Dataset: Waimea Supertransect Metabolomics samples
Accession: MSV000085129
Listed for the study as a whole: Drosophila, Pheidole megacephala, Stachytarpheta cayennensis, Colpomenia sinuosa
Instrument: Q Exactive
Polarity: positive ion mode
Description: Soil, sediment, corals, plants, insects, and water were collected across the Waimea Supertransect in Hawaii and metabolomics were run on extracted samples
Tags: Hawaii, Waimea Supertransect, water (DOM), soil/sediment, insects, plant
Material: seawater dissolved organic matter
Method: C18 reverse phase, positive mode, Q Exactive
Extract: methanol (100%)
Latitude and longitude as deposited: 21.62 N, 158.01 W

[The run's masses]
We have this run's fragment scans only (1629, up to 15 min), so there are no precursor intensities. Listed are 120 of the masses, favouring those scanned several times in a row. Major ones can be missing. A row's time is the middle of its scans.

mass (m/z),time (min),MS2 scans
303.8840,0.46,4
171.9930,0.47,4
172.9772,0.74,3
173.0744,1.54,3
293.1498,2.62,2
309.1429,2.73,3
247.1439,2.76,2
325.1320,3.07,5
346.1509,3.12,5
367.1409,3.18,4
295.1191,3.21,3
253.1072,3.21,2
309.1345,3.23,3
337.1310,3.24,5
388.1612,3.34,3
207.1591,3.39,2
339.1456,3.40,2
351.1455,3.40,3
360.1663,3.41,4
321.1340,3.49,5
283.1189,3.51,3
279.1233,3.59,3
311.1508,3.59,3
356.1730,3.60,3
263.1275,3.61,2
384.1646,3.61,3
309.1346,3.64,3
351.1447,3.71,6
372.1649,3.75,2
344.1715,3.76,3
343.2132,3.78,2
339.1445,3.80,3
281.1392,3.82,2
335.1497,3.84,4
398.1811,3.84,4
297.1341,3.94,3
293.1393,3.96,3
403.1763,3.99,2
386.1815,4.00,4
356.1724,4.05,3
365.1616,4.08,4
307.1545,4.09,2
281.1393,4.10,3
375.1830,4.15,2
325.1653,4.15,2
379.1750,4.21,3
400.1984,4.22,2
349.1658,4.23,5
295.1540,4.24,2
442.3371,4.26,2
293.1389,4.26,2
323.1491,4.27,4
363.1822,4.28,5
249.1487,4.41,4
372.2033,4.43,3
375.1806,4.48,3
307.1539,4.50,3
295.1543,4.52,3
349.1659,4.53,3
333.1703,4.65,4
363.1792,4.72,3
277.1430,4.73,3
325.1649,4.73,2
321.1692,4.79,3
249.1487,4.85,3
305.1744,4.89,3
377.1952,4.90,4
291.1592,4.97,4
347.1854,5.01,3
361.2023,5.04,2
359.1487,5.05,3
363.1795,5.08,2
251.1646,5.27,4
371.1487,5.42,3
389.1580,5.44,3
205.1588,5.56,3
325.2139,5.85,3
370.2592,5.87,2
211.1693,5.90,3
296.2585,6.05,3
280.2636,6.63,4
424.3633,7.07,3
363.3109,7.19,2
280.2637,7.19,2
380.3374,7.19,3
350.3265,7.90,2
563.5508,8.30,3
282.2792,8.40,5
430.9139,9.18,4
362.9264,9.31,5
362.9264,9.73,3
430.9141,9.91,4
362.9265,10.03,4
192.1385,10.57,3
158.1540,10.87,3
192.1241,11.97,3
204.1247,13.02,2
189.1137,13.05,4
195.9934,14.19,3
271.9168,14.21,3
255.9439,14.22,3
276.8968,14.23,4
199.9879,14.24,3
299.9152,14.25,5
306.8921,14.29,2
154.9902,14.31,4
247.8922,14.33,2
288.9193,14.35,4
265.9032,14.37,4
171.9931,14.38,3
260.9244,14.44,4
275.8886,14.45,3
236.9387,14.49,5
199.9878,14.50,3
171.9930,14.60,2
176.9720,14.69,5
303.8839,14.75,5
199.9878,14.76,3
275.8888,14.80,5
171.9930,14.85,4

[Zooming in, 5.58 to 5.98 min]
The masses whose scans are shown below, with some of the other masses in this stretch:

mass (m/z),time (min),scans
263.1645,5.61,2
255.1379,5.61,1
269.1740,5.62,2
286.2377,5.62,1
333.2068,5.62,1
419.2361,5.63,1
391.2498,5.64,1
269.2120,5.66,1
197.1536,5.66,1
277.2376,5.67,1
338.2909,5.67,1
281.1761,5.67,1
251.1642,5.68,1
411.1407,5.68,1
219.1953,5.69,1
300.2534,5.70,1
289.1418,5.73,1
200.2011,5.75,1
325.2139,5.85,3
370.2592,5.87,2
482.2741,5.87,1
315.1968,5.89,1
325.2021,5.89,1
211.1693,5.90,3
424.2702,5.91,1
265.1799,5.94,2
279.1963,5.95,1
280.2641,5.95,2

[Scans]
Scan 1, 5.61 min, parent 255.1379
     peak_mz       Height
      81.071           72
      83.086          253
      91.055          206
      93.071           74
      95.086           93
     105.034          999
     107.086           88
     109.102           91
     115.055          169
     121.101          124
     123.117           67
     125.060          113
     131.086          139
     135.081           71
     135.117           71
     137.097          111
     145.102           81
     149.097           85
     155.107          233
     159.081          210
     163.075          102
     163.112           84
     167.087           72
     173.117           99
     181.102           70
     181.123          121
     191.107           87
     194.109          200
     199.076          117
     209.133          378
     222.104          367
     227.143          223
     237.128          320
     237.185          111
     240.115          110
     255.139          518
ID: Composition C17H19O2+; not identified further. (p = 1.00).
Fragment ions:
  m/z 255.139 precursor
  m/z 240.115 C16H16O2+•
  m/z 237.128 C17H17O+
  m/z 227.143 C16H19O+
  m/z 222.104 C16H14O+•
  m/z 209.133 C16H17+
  m/z 199.076 C13H11O2+
  m/z 194.109 C15H14+•
  m/z 191.107 C12H15O2+
  m/z 181.102 C14H13+
  m/z 167.087 C13H11+
  m/z 163.112 C11H15O+
  m/z 163.075 C10H11O2+
  m/z 159.081 C11H11O+
  m/z 155.107 C9H15O2+
  m/z 149.097 C10H13O+
  m/z 145.102 C11H13+
  m/z 137.097 C9H13O+
  m/z 135.117 C10H15+
  m/z 135.081 C9H11O+
  m/z 131.086 C10H11+
  m/z 125.060 C7H9O2+
  m/z 123.117 C9H15+
  m/z 121.101 C9H13+
  m/z 115.055 C9H7+
  m/z 109.102 C8H13+
  m/z 107.086 C8H11+
  m/z 105.034 C7H5O+
  m/z 95.086 C7H11+
  m/z 93.071 C7H9+
  m/z 91.055 C7H7+
  m/z 83.086 C6H11+
  m/z 81.071 C6H9+

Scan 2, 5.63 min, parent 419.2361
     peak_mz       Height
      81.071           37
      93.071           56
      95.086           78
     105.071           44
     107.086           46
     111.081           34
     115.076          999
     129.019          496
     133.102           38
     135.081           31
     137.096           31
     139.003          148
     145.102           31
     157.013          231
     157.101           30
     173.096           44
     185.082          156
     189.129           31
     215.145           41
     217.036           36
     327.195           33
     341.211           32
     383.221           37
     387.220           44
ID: Small ions: 115.076 C6H11O2+, 95.086 C7H11+, 93.071 C7H9+. No confident formula. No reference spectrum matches.

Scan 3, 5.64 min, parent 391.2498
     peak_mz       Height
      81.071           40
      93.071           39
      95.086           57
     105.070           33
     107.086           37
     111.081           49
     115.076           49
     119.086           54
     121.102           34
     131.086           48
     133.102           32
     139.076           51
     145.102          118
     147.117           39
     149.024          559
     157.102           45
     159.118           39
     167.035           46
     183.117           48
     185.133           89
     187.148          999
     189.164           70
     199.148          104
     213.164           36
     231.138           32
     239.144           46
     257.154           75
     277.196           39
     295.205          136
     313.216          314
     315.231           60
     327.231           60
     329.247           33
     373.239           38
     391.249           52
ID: Ion formula probably C23H35O5+. A better scan would help confirm this. (p = 0.72).
Fragment ions:
  m/z 391.249 precursor
  m/z 327.231 C22H31O2+
  m/z 313.216 C21H29O2+
  m/z 295.205 C21H27O+
  m/z 257.154 C17H21O2+
  m/z 199.148 C15H19+
  m/z 189.164 C14H21+
  m/z 187.148 C14H19+
  m/z 185.133 C14H17+
  m/z 183.117 C14H15+
  m/z 167.035 C8H7O4+
  m/z 157.102 C12H13+
  m/z 149.024 C8H5O3+
  m/z 145.102 C11H13+
  m/z 139.076 C8H11O2+
  m/z 131.086 C10H11+
  m/z 119.086 C9H11+
  m/z 115.076 C6H11O2+
  m/z 111.081 C7H11O+
  m/z 95.086 C7H11+
  m/z 81.071 C6H9+

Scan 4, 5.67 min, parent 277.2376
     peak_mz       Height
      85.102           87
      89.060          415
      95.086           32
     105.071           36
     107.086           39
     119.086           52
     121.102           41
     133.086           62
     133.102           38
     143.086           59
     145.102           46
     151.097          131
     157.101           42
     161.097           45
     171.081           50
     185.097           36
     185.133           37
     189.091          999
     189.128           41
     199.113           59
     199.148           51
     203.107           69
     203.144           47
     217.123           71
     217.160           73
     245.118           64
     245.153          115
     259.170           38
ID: Composition C15H33O4+; not identified further. Some main peaks are unassigned, so the spectrum may be mixed.

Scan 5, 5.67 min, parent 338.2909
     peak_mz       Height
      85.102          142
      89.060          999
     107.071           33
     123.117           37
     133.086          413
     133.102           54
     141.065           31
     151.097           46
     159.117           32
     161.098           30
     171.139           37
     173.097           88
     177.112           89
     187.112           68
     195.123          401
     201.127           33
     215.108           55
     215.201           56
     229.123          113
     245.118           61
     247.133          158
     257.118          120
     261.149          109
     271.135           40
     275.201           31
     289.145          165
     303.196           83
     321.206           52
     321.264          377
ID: Tentatively 2-[2-[2-(2-nonoxyethoxy)ethoxy]ethoxy]ethanol, CCCCCCCCCOCCOCCOCCOCCO or a related isomer (C17H36O5, [M+NH4]+). (p = 0.51). Class: Organooxygen compounds.
Candidates for C17H36O5 [M+NH4]+, with the chance of each:
  2-[2-[2-(2-nonoxyethoxy)ethoxy]ethoxy]ethanol, CCCCCCCCCOCCOCCOCCOCCO, p=0.34
  other, p=0.66
Fragment ions:
  m/z 321.264 C17H37O5+
  m/z 195.123 C8H19O5+
  m/z 151.097 C6H15O4+
  m/z 133.102 C10H13+
  m/z 85.102 C6H13+

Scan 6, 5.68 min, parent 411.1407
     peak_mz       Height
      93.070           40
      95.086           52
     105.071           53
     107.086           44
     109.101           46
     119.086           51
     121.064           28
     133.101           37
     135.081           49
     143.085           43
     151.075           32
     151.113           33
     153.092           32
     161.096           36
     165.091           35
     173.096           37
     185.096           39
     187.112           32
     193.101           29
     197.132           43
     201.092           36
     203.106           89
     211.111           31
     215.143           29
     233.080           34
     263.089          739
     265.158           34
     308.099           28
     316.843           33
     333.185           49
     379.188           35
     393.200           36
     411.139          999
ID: Small ions: 143.085 C11H11+, 135.081 C9H11O+, 133.101 C10H13+, 119.086 C9H11+, 109.101 C8H13+, 107.086 C8H11+, 105.071 C8H9+, 95.086 C7H11+, 93.070 C7H9+. No confident formula. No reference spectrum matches.

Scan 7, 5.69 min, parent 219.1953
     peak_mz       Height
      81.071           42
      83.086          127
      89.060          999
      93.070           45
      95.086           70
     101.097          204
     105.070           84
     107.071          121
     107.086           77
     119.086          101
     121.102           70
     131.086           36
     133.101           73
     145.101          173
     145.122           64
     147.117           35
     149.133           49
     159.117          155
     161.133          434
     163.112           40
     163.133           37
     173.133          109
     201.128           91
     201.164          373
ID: Tentatively 1-[2-(2-butoxyethoxy)ethoxy]butane, CCCCOCCOCCOCCCC or a related isomer (C12H26O3, [M+H]+). (p = 0.50). Class: Organooxygen compounds.
Fragment ions:
  m/z 149.133 C11H17+
  m/z 145.122 C8H17O2+
  m/z 121.102 C9H13+
  m/z 107.086 C8H11+
  m/z 107.071 C4H11O3+
  m/z 101.097 C6H13O+
  m/z 95.086 C7H11+
  m/z 93.070 C7H9+
  m/z 83.086 C6H11+
  m/z 81.071 C6H9+

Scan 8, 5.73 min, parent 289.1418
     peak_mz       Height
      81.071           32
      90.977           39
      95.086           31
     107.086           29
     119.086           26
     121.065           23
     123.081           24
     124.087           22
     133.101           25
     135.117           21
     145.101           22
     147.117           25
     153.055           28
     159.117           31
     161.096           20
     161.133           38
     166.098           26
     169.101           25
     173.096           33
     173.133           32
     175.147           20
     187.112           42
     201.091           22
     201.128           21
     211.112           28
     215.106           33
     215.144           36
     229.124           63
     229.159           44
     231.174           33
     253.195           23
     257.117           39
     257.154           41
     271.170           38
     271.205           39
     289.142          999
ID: Ion formula probably C15H22NaO4+. A better scan would help confirm this. (p = 0.87).
Fragment ions:
  m/z 289.142 precursor
  m/z 229.124 C15H17O2+
  m/z 215.144 C15H19O+
  m/z 211.112 C15H15O+
  m/z 201.128 C14H17O+
  m/z 201.091 C13H13O2+
  m/z 187.112 C13H15O+
  m/z 173.133 C13H17+
  m/z 173.096 C12H13O+
  m/z 169.101 C13H13+
  m/z 161.133 C12H17+
  m/z 161.096 C11H13O+
  m/z 159.117 C12H15+
  m/z 153.055 C8H9O3+
  m/z 147.117 C11H15+
  m/z 145.101 C11H13+
  m/z 135.117 C10H15+
  m/z 133.101 C10H13+
  m/z 123.081 C8H11O+
  m/z 121.065 C8H9O+
  m/z 119.086 C9H11+
  m/z 107.086 C8H11+
  m/z 95.086 C7H11+
  m/z 81.071 C6H9+

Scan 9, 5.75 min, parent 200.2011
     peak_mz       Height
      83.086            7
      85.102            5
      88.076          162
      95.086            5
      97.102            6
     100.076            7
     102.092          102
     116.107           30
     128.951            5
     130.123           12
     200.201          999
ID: [M+H]+ of C12H25NO; probably Dodecanamide, CCCCCCCCCCCC(N)=O or a near isomer. (p = 0.82). Class: Fatty Acyls.
Fragment ions:
  m/z 200.201 precursor
  m/z 130.123 C7H16NO+
  m/z 116.107 C6H14NO+
  m/z 102.092 C5H12NO+
  m/z 100.076 C5H10NO+
  m/z 88.076 C4H10NO+
  m/z 83.086 C6H11+

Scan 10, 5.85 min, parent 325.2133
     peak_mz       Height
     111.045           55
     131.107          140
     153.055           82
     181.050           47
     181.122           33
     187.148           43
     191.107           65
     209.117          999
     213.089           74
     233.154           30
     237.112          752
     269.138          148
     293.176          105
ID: Ion formula probably C15H34O5P+. A better scan would help confirm this. Some main peaks are unassigned, so the spectrum may be mixed.

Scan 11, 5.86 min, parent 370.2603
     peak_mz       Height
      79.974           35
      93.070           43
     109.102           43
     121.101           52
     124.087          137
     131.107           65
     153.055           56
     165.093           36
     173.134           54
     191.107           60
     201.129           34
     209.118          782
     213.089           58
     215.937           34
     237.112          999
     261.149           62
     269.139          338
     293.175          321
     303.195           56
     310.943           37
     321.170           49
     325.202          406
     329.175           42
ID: Ion formula probably C20H36NO5+. (p = 0.58).
Fragment ions:
  m/z 325.202 C18H29O5+
  m/z 303.195 C19H27O3+
  m/z 293.175 C17H25O4+
  m/z 269.139 C14H21O5+
  m/z 209.118 C12H17O3+
  m/z 191.107 C12H15O2+
  m/z 153.055 C8H9O3+
  m/z 131.107 C7H15O2+
  m/z 121.101 C9H13+
  m/z 109.102 C8H13+
  m/z 93.070 C7H9+

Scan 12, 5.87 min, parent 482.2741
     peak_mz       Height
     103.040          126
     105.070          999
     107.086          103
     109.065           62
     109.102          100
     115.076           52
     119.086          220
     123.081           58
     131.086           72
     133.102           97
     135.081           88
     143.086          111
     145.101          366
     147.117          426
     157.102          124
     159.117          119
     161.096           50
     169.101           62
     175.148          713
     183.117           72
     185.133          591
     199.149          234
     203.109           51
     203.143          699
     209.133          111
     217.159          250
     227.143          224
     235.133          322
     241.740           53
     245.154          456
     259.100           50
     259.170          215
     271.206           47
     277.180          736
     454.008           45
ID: Candidate ion formulas, none certain: C25H40NO8+, score 0.71. Under C25H40NO8+: peaks explained: 277.180 C17H25O3+, 271.206 C19H27O+, 259.170 C17H23O2+, 245.154 C16H21O2+, 235.133 C14H19O3+, 227.143 C16H19O+, 217.159 C15H21O+, 209.133 C16H17+, 203.143 C14H19O+, 199.149 C15H19+, 185.133 C14H17+, 183.117 C14H15+, 175.148 C13H19+, 169.101 C13H13+, 161.096 C11H13O+, 159.117 C12H15+, 157.102 C12H13+, 147.117 C11H15+, 145.101 C11H13+, 143.086 C11H11+, 135.081 C9H11O+, 133.102 C10H13+, 131.086 C10H11+, 123.081 C8H11O+, 119.086 C9H11+, 115.076 C6H11O2+, 109.102 C8H13+, 109.065 C7H9O+, 107.086 C8H11+, 105.070 C8H9+, 103.040 C4H7O3+. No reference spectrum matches.

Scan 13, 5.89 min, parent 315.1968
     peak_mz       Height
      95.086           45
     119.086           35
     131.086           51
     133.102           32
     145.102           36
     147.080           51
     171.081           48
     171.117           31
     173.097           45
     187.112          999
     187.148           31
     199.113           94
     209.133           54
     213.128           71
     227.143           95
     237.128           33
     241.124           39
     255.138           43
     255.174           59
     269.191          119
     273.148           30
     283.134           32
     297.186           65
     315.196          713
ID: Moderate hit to 1,4a-dimethyl-9-oxo-7-propan-2-yl-3,4,10,10a-tetrahydro-2H-phenanthrene-1-carboxylic acid, CC12CCCC(C)(C(=O)O)C1CC(=O)c1cc(C(C)C)ccc12; C20H26O3 as [M+H]+. The formula is firmer than the structure. (Lipids and lipid-like molecules / Prenol lipids).
Fragment ions:
  m/z 315.196 precursor
  m/z 269.191 C19H25O+
  m/z 227.143 C16H19O+
  m/z 213.128 C15H17O+
  m/z 209.133 C16H17+
  m/z 199.113 C14H15O+
  m/z 187.112 C13H15O+
  m/z 173.097 C12H13O+
  m/z 171.081 C12H11O+
  m/z 147.080 C10H11O+
  m/z 131.086 C10H11+

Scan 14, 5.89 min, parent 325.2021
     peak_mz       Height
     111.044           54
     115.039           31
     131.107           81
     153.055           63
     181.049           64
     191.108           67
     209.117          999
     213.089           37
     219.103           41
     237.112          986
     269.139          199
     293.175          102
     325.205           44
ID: Ion formula probably C18H29O5+. (p = 0.84).
Fragment ions:
  m/z 325.205 precursor
  m/z 293.175 C17H25O4+
  m/z 269.139 C14H21O5+
  m/z 237.112 C13H17O4+
  m/z 209.117 C12H17O3+
  m/z 191.108 C12H15O2+
  m/z 181.049 C9H9O4+
  m/z 153.055 C8H9O3+
  m/z 131.107 C7H15O2+
  m/z 111.044 C6H7O2+

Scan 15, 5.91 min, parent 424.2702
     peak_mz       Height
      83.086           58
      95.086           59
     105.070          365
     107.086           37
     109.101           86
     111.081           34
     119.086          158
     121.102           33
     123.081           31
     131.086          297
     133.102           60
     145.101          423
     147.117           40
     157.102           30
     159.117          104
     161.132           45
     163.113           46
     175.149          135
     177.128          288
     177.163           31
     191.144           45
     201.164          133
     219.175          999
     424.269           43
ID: Candidate ion formulas, none certain: C23H38NO6+, score 0.85. Under C23H38NO6+: assigned ions: 219.175 C15H23O+, 201.164 C15H21+, 191.144 C13H19O+, 177.128 C12H17O+, 175.149 C13H19+, 163.113 C11H15O+, 161.132 C12H17+, 159.117 C12H15+, 147.117 C11H15+, 145.101 C11H13+, 133.102 C10H13+, 131.086 C10H11+, 119.086 C9H11+, 109.101 C8H13+, 105.070 C8H9+, 95.086 C7H11+, 83.086 C6H11+. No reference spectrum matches.

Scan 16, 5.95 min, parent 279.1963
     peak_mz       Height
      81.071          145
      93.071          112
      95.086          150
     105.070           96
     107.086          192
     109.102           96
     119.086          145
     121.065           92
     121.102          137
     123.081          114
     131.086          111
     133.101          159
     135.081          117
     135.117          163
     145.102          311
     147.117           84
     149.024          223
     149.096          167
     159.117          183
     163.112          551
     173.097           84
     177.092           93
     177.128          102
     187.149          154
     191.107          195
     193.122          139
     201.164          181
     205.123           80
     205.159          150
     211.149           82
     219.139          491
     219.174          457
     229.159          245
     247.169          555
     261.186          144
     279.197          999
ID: Composition C17H27O3+; not identified further. A better scan would help confirm this. (p = 0.95).
Fragment ions:
  m/z 279.197 precursor
  m/z 261.186 C17H25O2+
  m/z 247.169 C16H23O2+
  m/z 229.159 C16H21O+
  m/z 219.174 C15H23O+
  m/z 219.139 C14H19O2+
  m/z 211.149 C16H19+
  m/z 205.159 C14H21O+
  m/z 205.123 C13H17O2+
  m/z 201.164 C15H21+
  m/z 193.122 C12H17O2+
  m/z 191.107 C12H15O2+
  m/z 187.149 C14H19+
  m/z 177.128 C12H17O+
  m/z 177.092 C11H13O2+
  m/z 163.112 C11H15O+
  m/z 159.117 C12H15+
  m/z 149.096 C10H13O+
  m/z 147.117 C11H15+
  m/z 145.102 C11H13+
  m/z 135.117 C10H15+
  m/z 135.081 C9H11O+
  m/z 133.101 C10H13+
  m/z 131.086 C10H11+
  m/z 123.081 C8H11O+
  m/z 121.102 C9H13+
  m/z 121.065 C8H9O+
  m/z 119.086 C9H11+
  m/z 109.102 C8H13+
  m/z 107.086 C8H11+
  m/z 105.070 C8H9+
  m/z 95.086 C7H11+
  m/z 93.071 C7H9+
  m/z 81.071 C6H9+

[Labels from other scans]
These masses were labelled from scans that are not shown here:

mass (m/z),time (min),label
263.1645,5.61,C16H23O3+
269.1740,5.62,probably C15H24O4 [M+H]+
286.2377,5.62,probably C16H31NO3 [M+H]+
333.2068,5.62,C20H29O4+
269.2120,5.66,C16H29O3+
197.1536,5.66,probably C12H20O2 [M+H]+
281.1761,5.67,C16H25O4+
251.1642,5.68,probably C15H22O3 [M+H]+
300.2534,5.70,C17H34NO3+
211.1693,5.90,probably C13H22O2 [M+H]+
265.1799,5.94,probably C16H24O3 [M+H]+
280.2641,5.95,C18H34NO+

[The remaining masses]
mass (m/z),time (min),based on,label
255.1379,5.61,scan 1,C17H19O2+
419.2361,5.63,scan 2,unknown
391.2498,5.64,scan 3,tentatively C23H35O5+
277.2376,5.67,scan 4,probably C15H33O4+ (the spectrum may be mixed)
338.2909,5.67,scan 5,"tentatively 2-[2-[2-(2-nonoxyethoxy)ethoxy]ethoxy]ethanol or an isomer, C17H36O5 [M+NH4]+, usually a lab contaminant"
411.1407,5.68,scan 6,unknown
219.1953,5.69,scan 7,"tentatively 1-[2-(2-butoxyethoxy)ethoxy]butane or an isomer, C12H26O3 [M+H]+, usually a lab contaminant"
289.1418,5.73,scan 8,tentatively C15H22NaO4+
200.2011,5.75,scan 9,"likely Dodecanamide or an isomer, C12H25NO [M+H]+, usually a lab contaminant"
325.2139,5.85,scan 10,tentatively C15H34O5P+ (the spectrum may be mixed)
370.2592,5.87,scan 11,tentatively C20H36NO5+
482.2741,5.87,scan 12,unknown
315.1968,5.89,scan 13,"tentatively 1,4a-dimethyl-9-oxo-7-propan-2-yl-3,4,10,10a-tetrahydro-2H-phenanthrene-1-carboxylic acid or an isomer, C20H26O3 [M+H]+"
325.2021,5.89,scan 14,tentatively C18H29O5+
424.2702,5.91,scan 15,unknown
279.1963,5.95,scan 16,probably C17H27O3+